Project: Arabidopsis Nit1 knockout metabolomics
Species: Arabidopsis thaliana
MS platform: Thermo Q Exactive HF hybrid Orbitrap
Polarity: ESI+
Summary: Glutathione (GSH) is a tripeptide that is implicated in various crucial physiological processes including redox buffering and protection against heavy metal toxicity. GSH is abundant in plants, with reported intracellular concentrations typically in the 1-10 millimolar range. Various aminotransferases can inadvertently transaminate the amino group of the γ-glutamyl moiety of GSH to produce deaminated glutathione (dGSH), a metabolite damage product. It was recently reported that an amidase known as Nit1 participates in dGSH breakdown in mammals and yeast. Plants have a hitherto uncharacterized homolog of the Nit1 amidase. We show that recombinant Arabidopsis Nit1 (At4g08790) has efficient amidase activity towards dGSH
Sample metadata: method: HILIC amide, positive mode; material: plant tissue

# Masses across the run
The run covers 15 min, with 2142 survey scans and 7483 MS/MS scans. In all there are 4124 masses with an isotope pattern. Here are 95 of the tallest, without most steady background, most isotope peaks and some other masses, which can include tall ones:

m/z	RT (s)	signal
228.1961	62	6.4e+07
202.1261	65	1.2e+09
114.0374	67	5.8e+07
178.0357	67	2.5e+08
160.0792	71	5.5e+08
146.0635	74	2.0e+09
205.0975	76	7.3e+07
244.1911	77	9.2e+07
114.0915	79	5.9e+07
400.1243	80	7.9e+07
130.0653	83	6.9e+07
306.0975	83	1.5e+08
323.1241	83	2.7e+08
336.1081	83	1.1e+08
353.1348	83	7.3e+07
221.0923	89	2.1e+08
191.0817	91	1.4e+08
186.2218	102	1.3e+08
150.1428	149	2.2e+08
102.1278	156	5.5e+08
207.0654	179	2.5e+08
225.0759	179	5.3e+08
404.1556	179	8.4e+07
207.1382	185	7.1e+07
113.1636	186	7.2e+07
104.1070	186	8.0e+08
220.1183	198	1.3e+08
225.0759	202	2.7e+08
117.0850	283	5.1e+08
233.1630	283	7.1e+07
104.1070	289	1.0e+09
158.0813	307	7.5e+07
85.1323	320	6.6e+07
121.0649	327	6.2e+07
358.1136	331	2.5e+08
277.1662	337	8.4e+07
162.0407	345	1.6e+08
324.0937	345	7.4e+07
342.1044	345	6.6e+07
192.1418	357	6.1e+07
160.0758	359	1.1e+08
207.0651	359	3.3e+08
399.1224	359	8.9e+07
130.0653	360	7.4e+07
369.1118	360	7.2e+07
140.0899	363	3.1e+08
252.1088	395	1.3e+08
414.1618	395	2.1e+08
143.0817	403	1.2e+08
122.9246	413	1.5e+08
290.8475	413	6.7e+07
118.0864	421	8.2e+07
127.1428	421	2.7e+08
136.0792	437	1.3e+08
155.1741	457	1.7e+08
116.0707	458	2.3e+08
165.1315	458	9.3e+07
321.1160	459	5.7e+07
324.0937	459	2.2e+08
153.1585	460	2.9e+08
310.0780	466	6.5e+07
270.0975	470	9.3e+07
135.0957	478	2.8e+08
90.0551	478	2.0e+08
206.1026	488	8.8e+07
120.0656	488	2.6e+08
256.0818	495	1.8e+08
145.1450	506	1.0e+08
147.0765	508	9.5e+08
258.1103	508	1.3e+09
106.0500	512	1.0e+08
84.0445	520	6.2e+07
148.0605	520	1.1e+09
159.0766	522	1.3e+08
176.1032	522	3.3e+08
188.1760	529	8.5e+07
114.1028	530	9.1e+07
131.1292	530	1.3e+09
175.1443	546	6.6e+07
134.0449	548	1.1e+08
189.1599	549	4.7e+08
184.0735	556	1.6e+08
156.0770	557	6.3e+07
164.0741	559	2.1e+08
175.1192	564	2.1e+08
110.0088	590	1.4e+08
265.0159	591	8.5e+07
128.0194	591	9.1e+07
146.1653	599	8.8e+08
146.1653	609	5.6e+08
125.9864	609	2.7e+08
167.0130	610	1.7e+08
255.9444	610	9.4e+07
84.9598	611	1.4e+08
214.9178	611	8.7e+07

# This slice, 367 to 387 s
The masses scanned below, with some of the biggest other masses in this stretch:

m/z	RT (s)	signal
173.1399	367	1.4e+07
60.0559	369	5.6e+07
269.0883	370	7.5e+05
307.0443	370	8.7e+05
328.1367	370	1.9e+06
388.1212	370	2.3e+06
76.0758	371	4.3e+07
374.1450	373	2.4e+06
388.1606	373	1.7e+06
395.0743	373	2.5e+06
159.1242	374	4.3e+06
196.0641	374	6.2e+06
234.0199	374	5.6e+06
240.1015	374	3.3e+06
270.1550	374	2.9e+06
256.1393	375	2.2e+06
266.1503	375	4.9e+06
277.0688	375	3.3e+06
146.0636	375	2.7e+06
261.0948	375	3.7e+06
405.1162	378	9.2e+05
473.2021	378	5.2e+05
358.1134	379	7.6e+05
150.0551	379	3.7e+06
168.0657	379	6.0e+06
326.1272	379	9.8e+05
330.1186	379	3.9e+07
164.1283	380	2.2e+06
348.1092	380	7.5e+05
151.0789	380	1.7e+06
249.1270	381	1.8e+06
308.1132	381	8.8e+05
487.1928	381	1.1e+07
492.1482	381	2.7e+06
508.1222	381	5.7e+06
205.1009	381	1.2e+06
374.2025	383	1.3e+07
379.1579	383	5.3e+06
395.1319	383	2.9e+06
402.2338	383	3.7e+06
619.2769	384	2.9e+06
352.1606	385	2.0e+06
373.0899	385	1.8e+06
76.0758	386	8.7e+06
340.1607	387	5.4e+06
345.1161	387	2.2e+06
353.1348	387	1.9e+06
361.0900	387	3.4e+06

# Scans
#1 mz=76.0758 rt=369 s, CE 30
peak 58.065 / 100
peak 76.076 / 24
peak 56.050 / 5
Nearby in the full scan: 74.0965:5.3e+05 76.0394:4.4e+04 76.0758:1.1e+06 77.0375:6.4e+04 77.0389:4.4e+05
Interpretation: [M+H]+ of C3H9NO, probably N-Methylethanolamine, CNCCO. Class: Organonitrogen compounds.
Possible structures for C3H9NO [M+H]+ (probability): 74% N-Methylethanolamine, CNCCO | 4% Trimethylamine N-oxide, C[N+](C)(C)[O-] | 22% other

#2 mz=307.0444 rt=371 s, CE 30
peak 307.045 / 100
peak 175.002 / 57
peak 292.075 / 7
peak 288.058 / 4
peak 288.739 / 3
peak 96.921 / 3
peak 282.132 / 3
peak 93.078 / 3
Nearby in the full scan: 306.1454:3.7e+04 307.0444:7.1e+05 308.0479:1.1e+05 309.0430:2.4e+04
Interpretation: [M+K]+ of C10H12N4O5; best candidate, uncertain: Inosine, O=c1nc[nH]c2c1ncn2C1OC(CO)C(O)C1O.
Possible structures for C10H12N4O5 [M+K]+ (probability): 52% Inosine, O=c1nc[nH]c2c1ncn2C1OC(CO)C(O)C1O | 48% other

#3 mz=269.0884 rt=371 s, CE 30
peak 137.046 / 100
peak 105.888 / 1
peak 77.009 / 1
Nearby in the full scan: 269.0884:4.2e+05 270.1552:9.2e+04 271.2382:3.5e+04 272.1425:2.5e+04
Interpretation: Elutes with scan 2, and the two masses fit one molecule, C10H12N4O5, as [M+K]+ there and [M+H]+ here. So this ion is probably C10H13N4O5+.
Possible structures for C10H12N4O5 [M+H]+ (probability): 36% Inosine, O=c1nc[nH]c2c1ncn2C1OC(CO)C(O)C1O | 10% Allopurinol riboside, OCC1OC(n2ncc3c(O)ncnc32)C(O)C1O | 54% other

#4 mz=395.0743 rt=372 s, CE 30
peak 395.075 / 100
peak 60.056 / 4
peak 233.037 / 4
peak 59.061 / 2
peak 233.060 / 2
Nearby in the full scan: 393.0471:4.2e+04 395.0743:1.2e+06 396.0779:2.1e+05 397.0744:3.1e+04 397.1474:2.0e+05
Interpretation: The ion is C16H20KO9+. Another ion of the same compound would help confirm this.

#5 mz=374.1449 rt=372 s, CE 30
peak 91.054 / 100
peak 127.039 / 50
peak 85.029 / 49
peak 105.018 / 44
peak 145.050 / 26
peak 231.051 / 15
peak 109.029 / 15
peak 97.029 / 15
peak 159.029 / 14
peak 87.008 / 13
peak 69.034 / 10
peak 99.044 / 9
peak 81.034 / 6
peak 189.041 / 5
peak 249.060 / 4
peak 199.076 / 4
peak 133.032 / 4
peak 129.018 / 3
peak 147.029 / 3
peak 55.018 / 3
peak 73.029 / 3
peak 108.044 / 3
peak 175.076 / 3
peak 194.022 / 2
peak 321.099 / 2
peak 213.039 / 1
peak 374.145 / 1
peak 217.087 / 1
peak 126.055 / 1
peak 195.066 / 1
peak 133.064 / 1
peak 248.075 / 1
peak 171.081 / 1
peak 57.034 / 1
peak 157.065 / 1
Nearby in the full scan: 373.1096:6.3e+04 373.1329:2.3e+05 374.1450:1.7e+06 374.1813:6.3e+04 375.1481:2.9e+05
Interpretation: Fragments: 127.039 C6H7O3+, 91.054 C7H7+. Tentatively O=C(O)CC(=O)OCC1OC(OCc2ccccc2)C(O)C(O)C1O or a related isomer (C16H20O9, [M+NH4]+). Class: Organooxygen compounds.

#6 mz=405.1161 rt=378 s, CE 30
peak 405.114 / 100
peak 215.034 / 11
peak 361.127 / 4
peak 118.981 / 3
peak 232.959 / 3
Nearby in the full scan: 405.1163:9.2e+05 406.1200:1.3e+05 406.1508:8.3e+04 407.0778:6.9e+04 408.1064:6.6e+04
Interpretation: C15H26KO10+; most likely C15H26O10 as [M+K]+. No structure assigned. Class: Organooxygen compounds. Another ion of the same compound would help confirm this.

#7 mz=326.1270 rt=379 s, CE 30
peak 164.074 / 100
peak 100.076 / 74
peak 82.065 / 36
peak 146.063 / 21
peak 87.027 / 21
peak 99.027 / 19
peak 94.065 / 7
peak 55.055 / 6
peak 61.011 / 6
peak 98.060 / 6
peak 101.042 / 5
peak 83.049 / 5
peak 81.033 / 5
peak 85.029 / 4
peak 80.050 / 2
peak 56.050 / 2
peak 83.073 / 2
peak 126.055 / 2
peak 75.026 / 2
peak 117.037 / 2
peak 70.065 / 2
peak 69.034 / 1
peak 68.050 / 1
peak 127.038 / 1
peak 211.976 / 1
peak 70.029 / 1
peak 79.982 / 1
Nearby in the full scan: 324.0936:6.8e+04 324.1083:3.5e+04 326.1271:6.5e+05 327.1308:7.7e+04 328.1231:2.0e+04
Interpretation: Fragments: 164.074 C6H14NO2S+, 146.063 C6H12NOS+, 100.076 C5H10NO+, 99.027 C5H7S+, 87.027 C4H7S+, 82.065 C5H8N+. C12H24NO7S+; most likely C12H23NO7S as [M+H]+. No structure assigned. Class: Organooxygen compounds.

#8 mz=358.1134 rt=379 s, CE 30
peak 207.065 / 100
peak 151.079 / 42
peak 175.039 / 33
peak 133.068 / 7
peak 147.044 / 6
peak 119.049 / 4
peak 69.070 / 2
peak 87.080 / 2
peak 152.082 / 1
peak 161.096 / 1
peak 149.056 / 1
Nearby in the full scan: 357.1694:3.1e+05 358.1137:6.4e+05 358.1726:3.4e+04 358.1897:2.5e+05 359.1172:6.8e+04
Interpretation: [M+NH4]+ of C15H16O9; best candidate, uncertain: Sinapoyl malate, COc1cc(C=CC(=O)OC(CC(=O)O)C(=O)O)cc(OC)c1O. Class: Cinnamic acids and derivatives.
Possible structures for C15H16O9 [M+NH4]+ (probability): 54% Sinapoyl malate, COc1cc(C=CC(=O)OC(CC(=O)O)C(=O)O)cc(OC)c1O | 46% other

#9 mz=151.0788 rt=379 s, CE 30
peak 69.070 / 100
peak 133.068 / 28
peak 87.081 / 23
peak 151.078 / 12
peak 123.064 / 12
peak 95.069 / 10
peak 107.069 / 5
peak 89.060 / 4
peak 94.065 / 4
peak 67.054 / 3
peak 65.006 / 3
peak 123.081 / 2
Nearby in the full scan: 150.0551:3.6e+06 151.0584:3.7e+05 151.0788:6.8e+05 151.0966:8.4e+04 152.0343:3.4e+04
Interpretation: C6H15O2S+; most likely C6H14O2S as [M+H]+. No structure assigned.
Possible structures for C6H14O2S [M+H]+ (probability): 22% 5-methylsulfinylpentan-1-ol, CS(=O)CCCCCO | 3% CC(O)CC(C)S(C)=O (in silico) | 75% other

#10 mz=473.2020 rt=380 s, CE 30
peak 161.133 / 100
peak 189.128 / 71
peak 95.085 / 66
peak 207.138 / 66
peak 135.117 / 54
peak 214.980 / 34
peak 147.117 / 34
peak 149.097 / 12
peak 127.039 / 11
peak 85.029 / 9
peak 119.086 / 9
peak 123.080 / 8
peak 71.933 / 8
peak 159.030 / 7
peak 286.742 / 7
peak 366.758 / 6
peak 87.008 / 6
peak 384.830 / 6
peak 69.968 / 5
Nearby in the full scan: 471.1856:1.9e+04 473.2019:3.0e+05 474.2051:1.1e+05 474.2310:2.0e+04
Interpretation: C22H33O11+; most likely C22H32O11 as [M+H]+. No structure assigned.

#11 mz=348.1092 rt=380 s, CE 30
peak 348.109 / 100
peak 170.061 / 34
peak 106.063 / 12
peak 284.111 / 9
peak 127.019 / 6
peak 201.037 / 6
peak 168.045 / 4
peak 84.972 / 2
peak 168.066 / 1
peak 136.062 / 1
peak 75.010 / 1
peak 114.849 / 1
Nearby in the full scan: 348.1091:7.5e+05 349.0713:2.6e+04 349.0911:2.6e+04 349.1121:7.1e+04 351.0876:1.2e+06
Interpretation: Comes out with scan 7, and together they fit one molecule, C12H23NO7S, as [M+H]+ there and [M+Na]+ here. That would make the ion C12H23NNaO7S+.

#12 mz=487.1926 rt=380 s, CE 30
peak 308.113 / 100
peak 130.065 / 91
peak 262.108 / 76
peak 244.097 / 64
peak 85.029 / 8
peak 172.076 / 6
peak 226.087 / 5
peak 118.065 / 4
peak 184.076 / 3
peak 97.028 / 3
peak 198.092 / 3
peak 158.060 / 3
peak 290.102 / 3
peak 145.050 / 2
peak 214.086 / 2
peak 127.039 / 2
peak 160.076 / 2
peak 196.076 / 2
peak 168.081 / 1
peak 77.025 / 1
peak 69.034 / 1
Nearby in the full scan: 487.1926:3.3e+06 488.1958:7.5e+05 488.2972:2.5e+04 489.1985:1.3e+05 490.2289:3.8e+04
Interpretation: Fragment formulas: 308.113 C15H18NO6+, 262.108 C14H16NO4+, 244.097 C14H14NO3+, 130.065 C9H8N+. The ion is C21H31N2O11+.

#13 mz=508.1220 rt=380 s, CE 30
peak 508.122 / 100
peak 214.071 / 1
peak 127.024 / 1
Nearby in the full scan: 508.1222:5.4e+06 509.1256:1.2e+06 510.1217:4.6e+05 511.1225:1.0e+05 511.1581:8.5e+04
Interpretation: Appears at about the same time as scan 12, and the two masses fit one molecule, C21H27NO11, as [M+NH4]+ there and [M+K]+ here. The ion is then C21H27KNO11+.

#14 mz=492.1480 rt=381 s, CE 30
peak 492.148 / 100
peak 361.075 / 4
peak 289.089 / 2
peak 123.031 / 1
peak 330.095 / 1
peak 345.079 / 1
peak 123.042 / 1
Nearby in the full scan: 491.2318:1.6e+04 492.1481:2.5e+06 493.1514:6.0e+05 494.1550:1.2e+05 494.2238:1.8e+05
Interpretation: Appears at about the same time as scan 13, and together they fit one molecule, C21H27NO11, as [M+K]+ there and [M+Na]+ here. The ion is then C21H27NNaO11+.
Possible structures for C21H27NO11 [M+Na]+ (probability): 48% O=C1OC(C(CO)OC2OC(CO)C(O)C(O)C2O)C(O)C1(O)Cc1c[nH]c2ccccc12 | 52% other

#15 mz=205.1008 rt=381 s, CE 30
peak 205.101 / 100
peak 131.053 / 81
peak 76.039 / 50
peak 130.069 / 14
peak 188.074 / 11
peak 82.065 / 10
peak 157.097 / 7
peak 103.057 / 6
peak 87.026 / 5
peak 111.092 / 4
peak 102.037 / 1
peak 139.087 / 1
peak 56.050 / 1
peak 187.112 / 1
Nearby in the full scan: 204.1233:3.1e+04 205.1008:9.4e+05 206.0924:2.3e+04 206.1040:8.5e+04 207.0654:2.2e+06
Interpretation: The ion is C8H17N2O2S+. Class: Carboxylic acids and derivatives.

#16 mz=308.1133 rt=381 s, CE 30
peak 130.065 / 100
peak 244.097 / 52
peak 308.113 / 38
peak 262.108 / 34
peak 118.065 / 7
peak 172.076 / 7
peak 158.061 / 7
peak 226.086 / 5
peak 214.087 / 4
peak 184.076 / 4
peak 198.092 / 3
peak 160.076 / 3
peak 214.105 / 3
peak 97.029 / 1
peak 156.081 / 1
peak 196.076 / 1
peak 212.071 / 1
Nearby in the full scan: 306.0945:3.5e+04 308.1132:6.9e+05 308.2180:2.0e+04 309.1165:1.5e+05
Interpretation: Appears at about the same time as scan 12, which has this ion among its fragments, so it may be a piece formed before the scan. From this scan alone: The ion is C15H18NO6+.

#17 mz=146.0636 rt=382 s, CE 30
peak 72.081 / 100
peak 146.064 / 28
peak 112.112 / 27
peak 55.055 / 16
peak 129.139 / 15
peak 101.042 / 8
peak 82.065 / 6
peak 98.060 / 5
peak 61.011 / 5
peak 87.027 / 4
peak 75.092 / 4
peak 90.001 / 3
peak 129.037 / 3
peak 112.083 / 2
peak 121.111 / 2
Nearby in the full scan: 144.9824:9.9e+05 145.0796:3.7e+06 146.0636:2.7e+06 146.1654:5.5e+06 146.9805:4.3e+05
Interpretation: Assigned product ions: 72.081 C4H10N+, 55.055 C4H7+. C6H12NOS+; most likely C6H11NOS as [M+H]+. No structure assigned. The spectrum may be mixed.
Possible structures for C6H11NOS [M+H]+ (probability): 7% 2-propan-2-yl-1,3-thiazolidin-4-one, CC(C)C1NC(=O)CS1 | 5% 6,6-dimethylthiomorpholin-3-one, CC1(C)CNC(=O)CS1 | 4% 2-propyl-1,3-thiazolidin-4-one, CCCC1NC(=O)CS1 | 84% other

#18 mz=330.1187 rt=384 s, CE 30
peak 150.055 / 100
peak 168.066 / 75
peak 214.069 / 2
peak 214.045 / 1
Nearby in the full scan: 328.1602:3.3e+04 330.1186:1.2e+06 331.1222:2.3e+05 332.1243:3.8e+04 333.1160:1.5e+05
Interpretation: C14H20NO8+; most likely C14H19NO8 as [M+H]+. No structure assigned.
Possible structures for C14H19NO8 [M+H]+ (probability): 16% Lithospermoside, N#CC=C1C=CC(O)C(O)C1OC1OC(CO)C(O)C(O)C1O | 84% other

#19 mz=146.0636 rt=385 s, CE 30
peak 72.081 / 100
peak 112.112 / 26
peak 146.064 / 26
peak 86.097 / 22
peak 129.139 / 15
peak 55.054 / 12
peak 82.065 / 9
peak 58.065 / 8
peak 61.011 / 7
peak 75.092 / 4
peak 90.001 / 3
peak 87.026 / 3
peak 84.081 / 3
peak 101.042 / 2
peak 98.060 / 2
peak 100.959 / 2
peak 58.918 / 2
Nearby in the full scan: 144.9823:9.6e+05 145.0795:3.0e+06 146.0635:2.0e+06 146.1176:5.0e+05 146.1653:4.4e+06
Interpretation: C6H12NOS+; most likely C6H11NOS as [M+H]+. No structure assigned. The spectrum may be mixed.
Possible structures for C6H11NOS [M+H]+ (probability): 7% 2-propan-2-yl-1,3-thiazolidin-4-one, CC(C)C1NC(=O)CS1 | 5% 6,6-dimethylthiomorpholin-3-one, CC1(C)CNC(=O)CS1 | 4% 2-propyl-1,3-thiazolidin-4-one, CCCC1NC(=O)CS1 | 84% other

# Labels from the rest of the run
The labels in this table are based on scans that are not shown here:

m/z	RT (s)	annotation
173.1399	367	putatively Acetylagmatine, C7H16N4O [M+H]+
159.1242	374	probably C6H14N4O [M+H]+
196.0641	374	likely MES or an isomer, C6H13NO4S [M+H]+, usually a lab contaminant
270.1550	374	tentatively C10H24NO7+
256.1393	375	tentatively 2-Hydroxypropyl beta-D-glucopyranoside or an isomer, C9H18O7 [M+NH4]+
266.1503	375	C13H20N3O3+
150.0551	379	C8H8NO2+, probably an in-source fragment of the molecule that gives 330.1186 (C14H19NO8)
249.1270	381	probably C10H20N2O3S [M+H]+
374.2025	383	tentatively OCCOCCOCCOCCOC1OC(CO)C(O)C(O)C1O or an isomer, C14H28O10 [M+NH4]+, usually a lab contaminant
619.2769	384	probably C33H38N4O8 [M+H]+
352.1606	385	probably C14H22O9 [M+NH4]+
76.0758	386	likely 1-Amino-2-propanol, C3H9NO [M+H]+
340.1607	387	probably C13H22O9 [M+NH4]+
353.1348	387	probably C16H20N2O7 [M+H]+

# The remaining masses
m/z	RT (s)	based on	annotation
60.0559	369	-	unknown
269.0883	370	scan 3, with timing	probably [M+H]+ of the molecule that gives 307.0443 (tentatively Inosine)
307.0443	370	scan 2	tentatively Inosine, C10H12N4O5 [M+K]+
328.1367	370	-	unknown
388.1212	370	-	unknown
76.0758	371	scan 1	likely N-Methylethanolamine, C3H9NO [M+H]+
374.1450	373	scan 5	tentatively O=C(O)CC(=O)OCC1OC(OCc2ccccc2)C(O)C(O)C1O or an isomer, C16H20O9 [M+NH4]+
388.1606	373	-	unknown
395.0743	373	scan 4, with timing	probably [M+K]+ of the molecule that gives 374.1450 (tentatively O=C(O)CC(=O)OCC1OC(OCc2ccccc2)C(O)C(O)C1O or an isomer)
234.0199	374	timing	probably [M+K]+ of the molecule that gives 196.0641 (likely MES or an isomer), usually a lab contaminant
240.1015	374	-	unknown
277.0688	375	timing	probably [M+K]+ of the molecule that gives 256.1393 (tentatively 2-Hydroxypropyl beta-D-glucopyranoside or an isomer)
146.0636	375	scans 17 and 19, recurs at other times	probably C6H11NOS [M+H]+ (the spectrum may be mixed) (perhaps background, or a peak's tail)
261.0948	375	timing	probably [M+Na]+ of the molecule that gives 256.1393 (tentatively 2-Hydroxypropyl beta-D-glucopyranoside or an isomer)
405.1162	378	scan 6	probably C15H26O10 [M+K]+
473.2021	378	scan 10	probably C22H32O11 [M+H]+
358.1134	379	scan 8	tentatively Sinapoyl malate, C15H16O9 [M+NH4]+
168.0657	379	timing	probably an in-source fragment of the molecule that gives 330.1186 (C14H19NO8)
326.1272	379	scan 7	probably C12H23NO7S [M+H]+
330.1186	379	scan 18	probably C14H19NO8 [M+H]+
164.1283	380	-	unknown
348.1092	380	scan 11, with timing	probably [M+Na]+ of the molecule that gives 326.1272 (C12H23NO7S)
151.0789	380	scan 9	probably C6H14O2S [M+H]+
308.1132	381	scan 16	C15H18NO6+
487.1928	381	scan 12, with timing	probably [M+NH4]+ of the molecule that gives 508.1222 (C21H27NO11)
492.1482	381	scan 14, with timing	probably [M+Na]+ of the molecule that gives 508.1222 (C21H27NO11)
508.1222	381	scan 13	probably C21H27NO11 [M+K]+
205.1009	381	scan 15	C8H17N2O2S+
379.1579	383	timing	probably [M+Na]+ of the molecule that gives 374.2025 (tentatively OCCOCCOCCOCCOC1OC(CO)C(O)C(O)C1O or an isomer), usually a lab contaminant
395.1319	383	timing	probably [M+K]+ of the molecule that gives 374.2025 (tentatively OCCOCCOCCOCCOC1OC(CO)C(O)C(O)C1O or an isomer), usually a lab contaminant
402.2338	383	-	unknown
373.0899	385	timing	probably [M+K]+ of the molecule that gives 352.1606 (C14H22O9)
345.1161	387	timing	probably [M+Na]+ of the molecule that gives 340.1607 (C13H22O9)
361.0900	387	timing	probably [M+K]+ of the molecule that gives 340.1607 (C13H22O9)

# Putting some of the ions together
- At 370 s, 2 masses probably come from one molecule, tentatively Inosine (C10H12N4O5): 307.0443 [M+K]+ and 269.0883 [M+H]+.
- At 373 s, 2 masses probably come from one molecule, tentatively O=C(O)CC(=O)OCC1OC(OCc2ccccc2)C(O)C(O)C1O or an isomer (C16H20O9): 374.1450 [M+NH4]+ and 395.0743 [M+K]+.
- At 374 s, 2 masses probably come from one molecule, likely MES or an isomer (C6H13NO4S), usually a lab contaminant: 196.0641 [M+H]+ and 234.0199 [M+K]+.
- At 375 s, 3 masses probably come from one molecule, tentatively 2-Hydroxypropyl beta-D-glucopyranoside or an isomer (C9H18O7): 256.1393 [M+NH4]+, 261.0948 [M+Na]+ and 277.0688 [M+K]+.
- At 379 s, 3 masses probably come from one molecule, C14H19NO8: 330.1186 [M+H]+, 150.0551 fragment and 168.0657 fragment.
- At 379 s, 2 masses probably come from one molecule, C12H23NO7S: 326.1272 [M+H]+ and 348.1092 [M+Na]+.
- At 381 s, 3 masses probably come from one molecule, C21H27NO11: 508.1222 [M+K]+, 492.1482 [M+Na]+ and 487.1928 [M+NH4]+.
- At 383 s, 3 masses probably come from one molecule, tentatively OCCOCCOCCOCCOC1OC(CO)C(O)C(O)C1O or an isomer (C14H28O10), usually a lab contaminant: 374.2025 [M+NH4]+, 379.1579 [M+Na]+ and 395.1319 [M+K]+.
- At 385 s, 2 masses probably come from one molecule, C14H22O9: 352.1606 [M+NH4]+ and 373.0899 [M+K]+.
- At 387 s, 3 masses probably come from one molecule, C13H22O9: 340.1607 [M+NH4]+, 345.1161 [M+Na]+ and 361.0900 [M+K]+.